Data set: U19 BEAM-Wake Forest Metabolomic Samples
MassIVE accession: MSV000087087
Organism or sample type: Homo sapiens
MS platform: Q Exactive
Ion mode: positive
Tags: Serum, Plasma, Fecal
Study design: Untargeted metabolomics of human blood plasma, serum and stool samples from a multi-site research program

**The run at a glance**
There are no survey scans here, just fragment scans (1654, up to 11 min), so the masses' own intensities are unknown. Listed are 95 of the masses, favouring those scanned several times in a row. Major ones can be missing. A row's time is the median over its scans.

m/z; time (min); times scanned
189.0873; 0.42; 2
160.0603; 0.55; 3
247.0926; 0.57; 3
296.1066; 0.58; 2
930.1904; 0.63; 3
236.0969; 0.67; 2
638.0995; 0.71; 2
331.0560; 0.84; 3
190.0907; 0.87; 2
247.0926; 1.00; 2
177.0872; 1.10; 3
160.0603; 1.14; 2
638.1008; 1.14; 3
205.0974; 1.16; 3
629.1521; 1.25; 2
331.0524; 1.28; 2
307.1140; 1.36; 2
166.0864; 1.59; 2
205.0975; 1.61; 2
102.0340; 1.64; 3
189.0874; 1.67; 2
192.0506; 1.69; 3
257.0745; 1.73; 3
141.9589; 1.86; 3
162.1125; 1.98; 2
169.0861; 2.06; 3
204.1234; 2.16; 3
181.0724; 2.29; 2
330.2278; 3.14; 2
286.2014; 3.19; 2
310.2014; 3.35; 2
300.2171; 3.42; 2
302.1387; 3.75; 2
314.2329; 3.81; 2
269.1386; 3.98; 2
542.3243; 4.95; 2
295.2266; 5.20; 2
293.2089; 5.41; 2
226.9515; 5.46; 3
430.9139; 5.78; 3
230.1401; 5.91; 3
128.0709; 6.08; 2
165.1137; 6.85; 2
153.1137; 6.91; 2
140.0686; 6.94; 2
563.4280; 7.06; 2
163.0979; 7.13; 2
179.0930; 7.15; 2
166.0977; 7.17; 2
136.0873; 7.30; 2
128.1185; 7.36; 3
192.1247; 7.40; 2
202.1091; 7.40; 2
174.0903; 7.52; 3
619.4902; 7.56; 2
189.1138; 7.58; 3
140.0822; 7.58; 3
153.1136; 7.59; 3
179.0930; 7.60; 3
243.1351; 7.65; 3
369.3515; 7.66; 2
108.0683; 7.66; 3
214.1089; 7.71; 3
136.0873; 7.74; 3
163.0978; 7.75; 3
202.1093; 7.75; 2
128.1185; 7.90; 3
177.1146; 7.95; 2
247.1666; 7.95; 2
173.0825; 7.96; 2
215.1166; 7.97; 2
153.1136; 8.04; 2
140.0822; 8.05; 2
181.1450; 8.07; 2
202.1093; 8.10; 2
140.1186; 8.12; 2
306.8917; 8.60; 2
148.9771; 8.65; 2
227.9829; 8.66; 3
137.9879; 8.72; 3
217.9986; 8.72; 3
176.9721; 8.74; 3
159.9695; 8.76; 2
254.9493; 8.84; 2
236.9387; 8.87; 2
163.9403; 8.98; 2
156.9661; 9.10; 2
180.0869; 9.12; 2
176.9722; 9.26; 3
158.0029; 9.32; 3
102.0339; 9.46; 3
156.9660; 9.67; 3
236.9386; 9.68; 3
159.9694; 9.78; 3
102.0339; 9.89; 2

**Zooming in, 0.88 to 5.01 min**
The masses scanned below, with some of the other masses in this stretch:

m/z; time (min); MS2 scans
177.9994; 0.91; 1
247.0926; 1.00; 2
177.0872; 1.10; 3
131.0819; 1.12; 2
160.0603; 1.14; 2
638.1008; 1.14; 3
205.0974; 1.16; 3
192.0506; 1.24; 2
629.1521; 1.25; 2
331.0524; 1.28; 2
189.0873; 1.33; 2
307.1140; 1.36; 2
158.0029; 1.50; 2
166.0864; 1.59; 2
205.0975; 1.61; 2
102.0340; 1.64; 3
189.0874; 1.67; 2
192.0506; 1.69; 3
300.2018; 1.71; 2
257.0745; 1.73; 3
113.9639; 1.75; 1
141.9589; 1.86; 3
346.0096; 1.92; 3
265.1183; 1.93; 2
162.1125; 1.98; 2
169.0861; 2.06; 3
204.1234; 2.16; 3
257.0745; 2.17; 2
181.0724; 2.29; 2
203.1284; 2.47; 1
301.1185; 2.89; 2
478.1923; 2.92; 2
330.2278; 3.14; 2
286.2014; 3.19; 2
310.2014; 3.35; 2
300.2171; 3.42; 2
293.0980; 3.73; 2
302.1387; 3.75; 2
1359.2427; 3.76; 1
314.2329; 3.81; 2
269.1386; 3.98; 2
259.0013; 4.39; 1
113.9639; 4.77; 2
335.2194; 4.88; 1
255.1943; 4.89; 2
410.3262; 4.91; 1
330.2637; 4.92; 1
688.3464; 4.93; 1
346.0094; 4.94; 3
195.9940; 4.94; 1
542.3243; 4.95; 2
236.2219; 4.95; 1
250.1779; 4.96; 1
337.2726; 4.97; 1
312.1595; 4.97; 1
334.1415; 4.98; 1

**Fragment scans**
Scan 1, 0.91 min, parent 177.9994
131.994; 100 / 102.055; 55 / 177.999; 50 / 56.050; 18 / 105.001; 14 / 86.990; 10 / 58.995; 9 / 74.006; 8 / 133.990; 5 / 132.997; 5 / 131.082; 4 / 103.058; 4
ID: C5H8NO2S2+; most likely C5H7NO2S2 as [M+H]+. No structure assigned. (p = 0.89). Class: Carboxylic acids and derivatives.
Candidates for C5H7NO2S2 [M+H]+, with the chance of each:
- 0.16 CSC1=NC(C(=O)O)CS1 (in silico)
- 0.03 CN1C(=S)SCC1C(=O)O (in silico)
- 0.81 none of these
Peak assignments:
- m/z 177.999 C5H8NO2S2+ (precursor)
- m/z 131.994 C4H6NS2+
- m/z 105.001 C3H5O2S+
- m/z 102.055 C4H8NO2+
- m/z 86.990 C3H3OS+
- m/z 74.006 C2H4NS+
- m/z 58.995 C2H3S+
- m/z 56.050 C3H6N+

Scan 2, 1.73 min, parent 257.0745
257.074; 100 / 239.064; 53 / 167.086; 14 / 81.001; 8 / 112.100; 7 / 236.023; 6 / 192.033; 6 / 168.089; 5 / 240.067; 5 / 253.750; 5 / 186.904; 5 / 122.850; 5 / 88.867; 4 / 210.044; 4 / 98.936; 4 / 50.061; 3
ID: C14H13N2OS+; most likely C14H12N2OS as [M+H]+. No structure assigned. A better scan would help confirm this. (p = 0.72).
Peak assignments:
- m/z 257.074 C14H13N2OS+ (precursor)
- m/z 239.064 C14H11N2S+
- m/z 167.086 C13H11+

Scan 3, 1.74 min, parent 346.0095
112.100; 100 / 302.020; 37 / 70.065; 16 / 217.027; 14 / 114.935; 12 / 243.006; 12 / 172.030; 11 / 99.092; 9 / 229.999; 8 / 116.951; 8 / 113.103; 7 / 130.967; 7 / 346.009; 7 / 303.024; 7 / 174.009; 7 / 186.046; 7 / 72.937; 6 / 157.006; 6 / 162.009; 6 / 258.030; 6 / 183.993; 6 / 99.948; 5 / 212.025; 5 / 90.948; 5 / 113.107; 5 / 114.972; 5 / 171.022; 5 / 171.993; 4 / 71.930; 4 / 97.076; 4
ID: Precursor loses CO2 to 302.020. Fragments with one fitting formula: 99.092 C5H11N2+, 70.065 C4H8N+. Possible markers: 70.065 (proline immonium).

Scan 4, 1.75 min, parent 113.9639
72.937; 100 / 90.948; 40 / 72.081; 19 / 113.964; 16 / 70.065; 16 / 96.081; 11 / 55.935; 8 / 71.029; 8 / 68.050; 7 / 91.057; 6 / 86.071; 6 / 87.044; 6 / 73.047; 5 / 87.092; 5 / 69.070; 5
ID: Reads as iron adduct ion (FeC2H4NO+). (p = 0.97)

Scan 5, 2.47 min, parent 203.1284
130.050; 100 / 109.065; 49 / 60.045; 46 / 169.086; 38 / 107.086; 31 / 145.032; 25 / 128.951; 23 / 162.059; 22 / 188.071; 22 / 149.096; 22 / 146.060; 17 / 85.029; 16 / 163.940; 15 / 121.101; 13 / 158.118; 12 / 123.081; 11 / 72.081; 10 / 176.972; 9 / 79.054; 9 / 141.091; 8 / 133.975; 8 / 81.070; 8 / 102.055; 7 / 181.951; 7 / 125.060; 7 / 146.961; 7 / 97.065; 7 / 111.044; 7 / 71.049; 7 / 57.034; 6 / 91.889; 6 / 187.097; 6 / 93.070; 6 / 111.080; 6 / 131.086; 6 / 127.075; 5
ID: Ion formula probably C10H19O4+. Another ion of the same compound would help confirm this. Much of the strong signal is not assigned to this ion.

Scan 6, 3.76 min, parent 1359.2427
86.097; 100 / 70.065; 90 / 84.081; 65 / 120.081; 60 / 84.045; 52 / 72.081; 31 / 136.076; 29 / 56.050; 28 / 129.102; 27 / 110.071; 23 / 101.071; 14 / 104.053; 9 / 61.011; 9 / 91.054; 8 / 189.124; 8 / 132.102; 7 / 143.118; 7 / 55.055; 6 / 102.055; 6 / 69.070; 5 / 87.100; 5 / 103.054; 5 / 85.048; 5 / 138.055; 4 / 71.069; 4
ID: Fragments with one fitting formula: 143.118 C7H15N2O+, 136.076 C8H10NO+, 132.102 C6H14NO2+, 129.102 C6H13N2O+, 120.081 C8H10N+, 110.071 C5H8N3+, 102.055 C4H8NO2+, 101.071 C4H9N2O+, 91.054 C7H7+, 86.097 C5H12N+, 84.081 C5H10N+, 84.045 C4H6NO+, 72.081 C4H10N+, 70.065 C4H8N+, 69.070 C5H9+, 56.050 C3H6N+, 55.055 C4H7+. Possible markers: 136.076 (tyrosine immonium), 120.081 (phenylalanine immonium), 110.071 (histidine immonium).

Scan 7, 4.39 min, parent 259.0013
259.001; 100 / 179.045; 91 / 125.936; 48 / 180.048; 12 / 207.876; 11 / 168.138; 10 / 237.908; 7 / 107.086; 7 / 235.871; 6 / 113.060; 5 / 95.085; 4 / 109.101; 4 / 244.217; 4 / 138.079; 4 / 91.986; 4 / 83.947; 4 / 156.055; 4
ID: Precursor loses SO3 to 179.045.

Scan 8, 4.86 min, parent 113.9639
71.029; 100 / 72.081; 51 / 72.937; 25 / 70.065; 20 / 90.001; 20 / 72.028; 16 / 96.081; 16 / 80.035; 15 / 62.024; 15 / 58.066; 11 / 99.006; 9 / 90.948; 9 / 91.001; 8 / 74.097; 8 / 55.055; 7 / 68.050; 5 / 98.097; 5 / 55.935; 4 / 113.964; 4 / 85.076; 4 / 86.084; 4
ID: Not annotated.

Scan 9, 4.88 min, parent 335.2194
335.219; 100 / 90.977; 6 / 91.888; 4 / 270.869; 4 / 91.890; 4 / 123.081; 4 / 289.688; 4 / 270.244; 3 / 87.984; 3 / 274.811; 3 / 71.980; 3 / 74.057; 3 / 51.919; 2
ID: The ion is C18H32NaO4+. A better scan would help confirm this.

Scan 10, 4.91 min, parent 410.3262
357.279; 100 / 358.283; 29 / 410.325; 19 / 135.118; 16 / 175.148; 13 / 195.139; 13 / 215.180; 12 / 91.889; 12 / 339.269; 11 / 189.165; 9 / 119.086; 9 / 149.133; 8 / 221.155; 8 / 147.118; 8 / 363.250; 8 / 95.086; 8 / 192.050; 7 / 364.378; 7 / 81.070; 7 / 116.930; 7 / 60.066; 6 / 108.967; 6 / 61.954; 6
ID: C24H44NO4+; most likely C24H40O4 as [M+NH4]+. No structure assigned. (p = 0.93). Class: Steroids and steroid derivatives.
Candidates for C24H40O4 [M+NH4]+, with the chance of each:
- 0.20 Deoxycholic acid, CC(CCC(=O)O)C1CCC2C3CCC4CC(O)CCC4(C)C3CC(O)C12C
- 0.15 Hyodeoxycholic acid, CC(CCC(=O)O)C1CCC2C3CC(O)C4CC(O)CCC4(C)C3CCC12C
- 0.11 ChenoDeoxyCholic acid, CC(CCC(=O)O)C1CCC2C3C(O)CC4CC(O)CCC4(C)C3CCC12C
- 0.07 CC(CCC(=O)O)C1CCC2C3CCC4CC(O)CCC4(C)C3C(O)CC12C
- 0.04 1beta,3alpha-Dihydroxy-5beta-cholan-24-oic Acid, CC(CCC(=O)O)C1CCC2C3CCC4CC(O)CC(O)C4(C)C3CCC12C
- 0.43 none of these
Peak assignments:
- m/z 410.325 C24H44NO4+ (precursor)
- m/z 357.279 C24H37O2+
- m/z 339.269 C24H35O+
- m/z 215.180 C16H23+
- m/z 175.148 C13H19+
- m/z 149.133 C11H17+
- m/z 147.118 C11H15+
- m/z 135.118 C10H15+
- m/z 119.086 C9H11+
- m/z 95.086 C7H11+
- m/z 81.070 C6H9+

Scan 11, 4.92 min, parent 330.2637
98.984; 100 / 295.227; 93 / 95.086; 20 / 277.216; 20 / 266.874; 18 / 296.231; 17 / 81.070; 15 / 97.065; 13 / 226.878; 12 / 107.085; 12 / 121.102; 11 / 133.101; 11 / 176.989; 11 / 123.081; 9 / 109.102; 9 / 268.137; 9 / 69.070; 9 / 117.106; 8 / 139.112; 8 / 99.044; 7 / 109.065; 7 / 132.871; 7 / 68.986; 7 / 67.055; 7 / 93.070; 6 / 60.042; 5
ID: C18H36NO4+; most likely C18H32O4 as [M+NH4]+. No structure assigned. (p = 0.91).
Peak assignments:
- m/z 295.227 C18H31O3+
- m/z 277.216 C18H29O2+
- m/z 139.112 C9H15O+
- m/z 133.101 C10H13+
- m/z 123.081 C8H11O+
- m/z 121.102 C9H13+
- m/z 109.102 C8H13+
- m/z 109.065 C7H9O+
- m/z 107.085 C8H11+
- m/z 99.044 C5H7O2+
- m/z 97.065 C6H9O+
- m/z 95.086 C7H11+
- m/z 93.070 C7H9+
- m/z 81.070 C6H9+
- m/z 69.070 C5H9+
- m/z 67.055 C5H7+

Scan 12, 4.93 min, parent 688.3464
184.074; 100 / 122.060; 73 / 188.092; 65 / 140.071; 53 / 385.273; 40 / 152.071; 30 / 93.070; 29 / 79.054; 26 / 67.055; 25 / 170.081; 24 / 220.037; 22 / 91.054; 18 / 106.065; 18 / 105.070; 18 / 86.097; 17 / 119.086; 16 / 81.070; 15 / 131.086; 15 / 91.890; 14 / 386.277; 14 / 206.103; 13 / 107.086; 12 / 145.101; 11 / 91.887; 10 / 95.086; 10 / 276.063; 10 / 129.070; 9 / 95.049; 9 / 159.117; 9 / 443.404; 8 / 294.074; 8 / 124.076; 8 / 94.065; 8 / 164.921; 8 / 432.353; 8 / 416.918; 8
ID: C33H55NO12P+; most likely C33H54NO12P as [M+H]+. No structure assigned. A better scan would help confirm this. (p = 0.79).
Candidates for C33H54NO12P [M+H]+, with the chance of each:
- 0.26 CCC=CCC=CCC=CCC=CCC=CCC=CCCC(=O)OCC(O)COP(=O)(O)OCCNCC1(O)OCC(O)C(O)C1O
- 0.21 CCC=CCC=CCC=CCC=CCC=CCC=CCCC(=O)OC(CO)COP(=O)(O)OCCNCC1(O)OCC(O)C(O)C1O
- 0.53 none of these
Peak assignments:
- m/z 385.273 C18H42O6P+
- m/z 294.074 C10H17NO7P+
- m/z 276.063 C10H15NO6P+
- m/z 220.037 C7H11NO5P+
- m/z 206.103 C8H16NO5+
- m/z 188.092 C8H14NO4+
- m/z 184.074 C5H15NO4P+
- m/z 170.081 C8H12NO3+
- m/z 159.117 C12H15+
- m/z 152.071 C8H10NO2+
- m/z 145.101 C11H13+
- m/z 140.071 C7H10NO2+
- m/z 131.086 C10H11+
- m/z 129.070 C10H9+
- m/z 124.076 C7H10NO+
- m/z 122.060 C7H8NO+
- m/z 119.086 C9H11+
- m/z 107.086 C8H11+
- m/z 106.065 C7H8N+
- m/z 105.070 C8H9+
- m/z 95.086 C7H11+
- m/z 95.049 C6H7O+
- m/z 94.065 C6H8N+
- m/z 93.070 C7H9+
- m/z 91.054 C7H7+
- m/z 86.097 C5H12N+
- m/z 81.070 C6H9+
- m/z 79.054 C6H7+
- m/z 67.055 C5H7+

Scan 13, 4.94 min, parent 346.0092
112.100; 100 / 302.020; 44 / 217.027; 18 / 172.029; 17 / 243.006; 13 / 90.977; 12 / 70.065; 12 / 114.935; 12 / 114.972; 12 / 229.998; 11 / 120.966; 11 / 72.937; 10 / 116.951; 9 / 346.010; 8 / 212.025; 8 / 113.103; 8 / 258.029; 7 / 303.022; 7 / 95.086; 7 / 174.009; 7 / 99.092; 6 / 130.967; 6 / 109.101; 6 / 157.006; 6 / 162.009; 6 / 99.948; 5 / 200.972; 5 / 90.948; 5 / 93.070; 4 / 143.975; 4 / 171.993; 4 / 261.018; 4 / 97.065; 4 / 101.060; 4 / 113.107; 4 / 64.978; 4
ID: Reads as iron adduct ion (FeC10H14N2O8+). A better scan would help confirm this. (p = 0.70)

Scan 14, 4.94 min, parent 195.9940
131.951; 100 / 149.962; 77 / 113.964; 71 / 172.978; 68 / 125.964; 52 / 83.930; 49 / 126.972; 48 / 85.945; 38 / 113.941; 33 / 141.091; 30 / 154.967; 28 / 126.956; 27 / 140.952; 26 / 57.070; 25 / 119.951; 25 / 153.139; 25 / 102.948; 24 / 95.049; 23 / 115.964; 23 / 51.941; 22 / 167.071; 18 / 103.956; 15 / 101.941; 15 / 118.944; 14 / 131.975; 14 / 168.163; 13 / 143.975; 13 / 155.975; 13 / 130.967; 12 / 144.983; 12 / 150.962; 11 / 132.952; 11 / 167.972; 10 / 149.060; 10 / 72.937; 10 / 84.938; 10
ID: Likely inorganic or metal-containing ion. (p = 0.80)

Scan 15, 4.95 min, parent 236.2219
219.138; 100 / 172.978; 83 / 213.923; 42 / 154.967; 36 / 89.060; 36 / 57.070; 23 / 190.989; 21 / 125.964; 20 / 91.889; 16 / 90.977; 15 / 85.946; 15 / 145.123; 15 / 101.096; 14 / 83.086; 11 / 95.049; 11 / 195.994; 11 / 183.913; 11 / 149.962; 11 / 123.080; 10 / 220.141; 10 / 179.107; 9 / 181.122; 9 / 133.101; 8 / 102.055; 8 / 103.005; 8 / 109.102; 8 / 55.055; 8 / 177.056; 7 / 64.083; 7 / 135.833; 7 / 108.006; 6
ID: The ion is C12H30NO3+. A better scan would help confirm this. Much of the strong signal is not assigned to this ion.

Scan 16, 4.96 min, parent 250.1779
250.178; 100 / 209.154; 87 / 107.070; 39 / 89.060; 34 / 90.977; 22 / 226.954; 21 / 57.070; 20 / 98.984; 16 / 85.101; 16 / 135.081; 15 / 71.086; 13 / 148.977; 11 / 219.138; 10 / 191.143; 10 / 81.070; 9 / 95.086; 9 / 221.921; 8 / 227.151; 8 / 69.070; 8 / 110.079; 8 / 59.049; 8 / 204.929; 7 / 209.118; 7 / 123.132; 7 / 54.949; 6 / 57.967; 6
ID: Fragments with one fitting formula: 107.070 C4H11O3+, 95.086 C7H11+, 89.060 C4H9O2+, 85.101 C6H13+, 81.070 C6H9+, 71.086 C5H11+, 69.070 C5H9+, 59.049 C3H7O+, 57.070 C4H9+. Possible markers: 89.060 (polyethylene glycol unit).

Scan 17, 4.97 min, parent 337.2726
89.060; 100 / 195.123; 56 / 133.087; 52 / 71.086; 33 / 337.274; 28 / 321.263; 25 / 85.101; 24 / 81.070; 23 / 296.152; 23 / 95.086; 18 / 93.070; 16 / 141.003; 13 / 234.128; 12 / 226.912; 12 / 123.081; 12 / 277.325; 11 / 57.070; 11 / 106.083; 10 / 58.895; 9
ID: Ion formula probably C21H37O3+. A better scan would help confirm this. (p = 0.85).
Peak assignments:
- m/z 337.274 C21H37O3+ (precursor)
- m/z 123.081 C8H11O+
- m/z 95.086 C7H11+
- m/z 93.070 C7H9+
- m/z 85.101 C6H13+
- m/z 81.070 C6H9+
- m/z 71.086 C5H11+
- m/z 57.070 C4H9+

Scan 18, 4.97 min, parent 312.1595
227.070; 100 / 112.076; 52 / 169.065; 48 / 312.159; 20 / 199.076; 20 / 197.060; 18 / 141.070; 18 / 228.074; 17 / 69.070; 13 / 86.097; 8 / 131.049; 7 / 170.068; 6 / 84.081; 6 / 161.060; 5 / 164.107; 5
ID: Likely Piperettine, O=C(C=CC=CC=Cc1ccc2c(c1)OCO2)N1CCCCC1 (C19H21NO3, [M+H]+). (p = 0.72). Class: Benzodioxoles.
Candidates for C19H21NO3 [M+H]+, with the chance of each:
- 0.72 Piperettine, O=C(C=CC=CC=Cc1ccc2c(c1)OCO2)N1CCCCC1
- 0.28 none of these
Peak assignments:
- m/z 312.159 C19H22NO3+ (precursor)
- m/z 227.070 C14H11O3+ (piece *C(=O)C=CC=CC=Cc1ccc2c(c1)OCO2)
- m/z 199.076 C13H11O2+ (piece *C=CC=CC=Cc1ccc2c(c1)OCO2)
- m/z 197.060 C13H9O2+
- m/z 169.065 C12H9O+
- m/z 164.107 C10H14NO+ (piece *C=CC=CC(=O)N1CCCCC1)
- m/z 161.060 C10H9O2+
- m/z 141.070 C11H9+
- m/z 131.049 C9H7O+
- m/z 112.076 C6H10NO+ (piece *C(=O)N1CCCCC1)
- m/z 86.097 C5H12N+ (piece *N1CCCCC1)
- m/z 84.081 C5H10N+ tetrahydropyridinium (piperidine type)
- m/z 69.070 C5H9+

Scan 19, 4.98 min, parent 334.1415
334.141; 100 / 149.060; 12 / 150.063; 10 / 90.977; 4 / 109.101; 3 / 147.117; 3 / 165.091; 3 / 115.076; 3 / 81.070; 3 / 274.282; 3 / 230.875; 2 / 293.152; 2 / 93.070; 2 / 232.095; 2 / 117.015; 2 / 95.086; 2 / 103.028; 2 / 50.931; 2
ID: Comes out with scan 18, and the two masses fit one molecule, C19H21NO3, as [M+H]+ there and [M+Na]+ here. [M+Na]+ of C19H21NO3; best candidate, uncertain: Piperettine, O=C(C=CC=CC=Cc1ccc2c(c1)OCO2)N1CCCCC1. (p = 0.67). Class: Benzodioxoles. Another ion of the same compound would help confirm this.
Peak assignments:
- m/z 334.141 C19H21NNaO3+ (precursor)
- m/z 232.095 C11H15NNaO3+
- m/z 165.091 C10H13O2+
- m/z 149.060 C9H9O2+
- m/z 147.117 C11H15+
- m/z 115.076 C6H11O2+
- m/z 109.101 C8H13+
- m/z 95.086 C7H11+
- m/z 93.070 C7H9+
- m/z 81.070 C6H9+

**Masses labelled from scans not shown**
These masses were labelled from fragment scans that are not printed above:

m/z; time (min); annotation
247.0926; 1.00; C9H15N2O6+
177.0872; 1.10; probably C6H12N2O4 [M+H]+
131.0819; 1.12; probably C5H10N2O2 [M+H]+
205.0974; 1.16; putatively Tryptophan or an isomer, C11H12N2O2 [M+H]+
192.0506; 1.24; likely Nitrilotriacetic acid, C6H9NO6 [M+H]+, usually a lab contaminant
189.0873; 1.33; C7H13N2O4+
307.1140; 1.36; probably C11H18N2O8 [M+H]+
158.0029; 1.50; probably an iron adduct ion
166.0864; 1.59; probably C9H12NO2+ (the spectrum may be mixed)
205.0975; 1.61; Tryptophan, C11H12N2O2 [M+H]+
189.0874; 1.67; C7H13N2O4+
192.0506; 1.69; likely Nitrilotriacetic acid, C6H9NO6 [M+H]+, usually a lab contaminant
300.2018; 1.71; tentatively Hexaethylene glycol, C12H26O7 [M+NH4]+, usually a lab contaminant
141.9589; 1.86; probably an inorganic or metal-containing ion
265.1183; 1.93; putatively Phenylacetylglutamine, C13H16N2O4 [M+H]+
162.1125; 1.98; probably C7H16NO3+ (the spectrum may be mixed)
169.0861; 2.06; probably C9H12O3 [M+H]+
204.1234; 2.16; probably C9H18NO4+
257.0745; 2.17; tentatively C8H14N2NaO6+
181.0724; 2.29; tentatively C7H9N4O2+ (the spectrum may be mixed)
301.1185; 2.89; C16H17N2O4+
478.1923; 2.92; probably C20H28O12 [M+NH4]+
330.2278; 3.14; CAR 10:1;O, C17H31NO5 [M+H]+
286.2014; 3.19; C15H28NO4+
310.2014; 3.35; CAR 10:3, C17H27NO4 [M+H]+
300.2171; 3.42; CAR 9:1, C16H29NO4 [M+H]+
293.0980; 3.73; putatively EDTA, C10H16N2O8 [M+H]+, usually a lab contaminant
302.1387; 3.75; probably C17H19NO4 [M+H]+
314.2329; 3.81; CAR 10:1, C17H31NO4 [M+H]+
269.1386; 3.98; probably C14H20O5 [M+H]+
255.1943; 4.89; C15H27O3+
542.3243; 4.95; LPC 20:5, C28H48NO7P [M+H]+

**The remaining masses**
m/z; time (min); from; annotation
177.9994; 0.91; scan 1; probably C5H7NO2S2 [M+H]+
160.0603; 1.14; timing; probably [M+H-NH3]+ of the molecule that gives 177.0872 (C6H12N2O4)
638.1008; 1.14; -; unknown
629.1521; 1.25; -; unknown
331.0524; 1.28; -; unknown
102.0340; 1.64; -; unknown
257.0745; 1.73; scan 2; probably C14H12N2OS [M+H]+
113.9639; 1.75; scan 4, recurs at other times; probably an iron adduct ion (perhaps background, or a peak's tail)
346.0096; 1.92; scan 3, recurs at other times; unknown (perhaps background, or a peak's tail)
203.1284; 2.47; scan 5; tentatively C10H19O4+ (the spectrum may be mixed)
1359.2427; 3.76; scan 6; unknown
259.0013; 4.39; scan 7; unknown
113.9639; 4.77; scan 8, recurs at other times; unknown (perhaps background, or a peak's tail)
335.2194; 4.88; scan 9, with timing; probably [M+Na]+ of the molecule that gives 330.2637 (C18H32O4)
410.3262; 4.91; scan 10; probably C24H40O4 [M+NH4]+
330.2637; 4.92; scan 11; probably C18H32O4 [M+NH4]+
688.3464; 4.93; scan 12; probably C33H54NO12P [M+H]+
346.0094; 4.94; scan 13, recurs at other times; probably an iron adduct ion (perhaps background, or a peak's tail)
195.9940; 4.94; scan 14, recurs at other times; probably an inorganic or metal-containing ion (perhaps background, or a peak's tail)
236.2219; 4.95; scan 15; probably C12H30NO3+ (the spectrum may be mixed)
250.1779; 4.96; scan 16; unknown
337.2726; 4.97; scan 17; tentatively C21H37O3+
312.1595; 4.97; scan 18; likely Piperettine, C19H21NO3 [M+H]+
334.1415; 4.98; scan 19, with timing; probably [M+Na]+ of the molecule that gives 312.1595 (likely Piperettine)

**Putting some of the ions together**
- At 1.10 min, 2 masses probably come from one molecule, C6H12N2O4: 177.0872 [M+H]+ and 160.0603 [M+H-NH3]+.
- At 4.92 min, 2 masses probably come from one molecule, C18H32O4: 330.2637 [M+NH4]+ and 335.2194 [M+Na]+.
- At 4.97 min, 2 masses probably come from one molecule, likely Piperettine (C19H21NO3): 312.1595 [M+H]+ and 334.1415 [M+Na]+.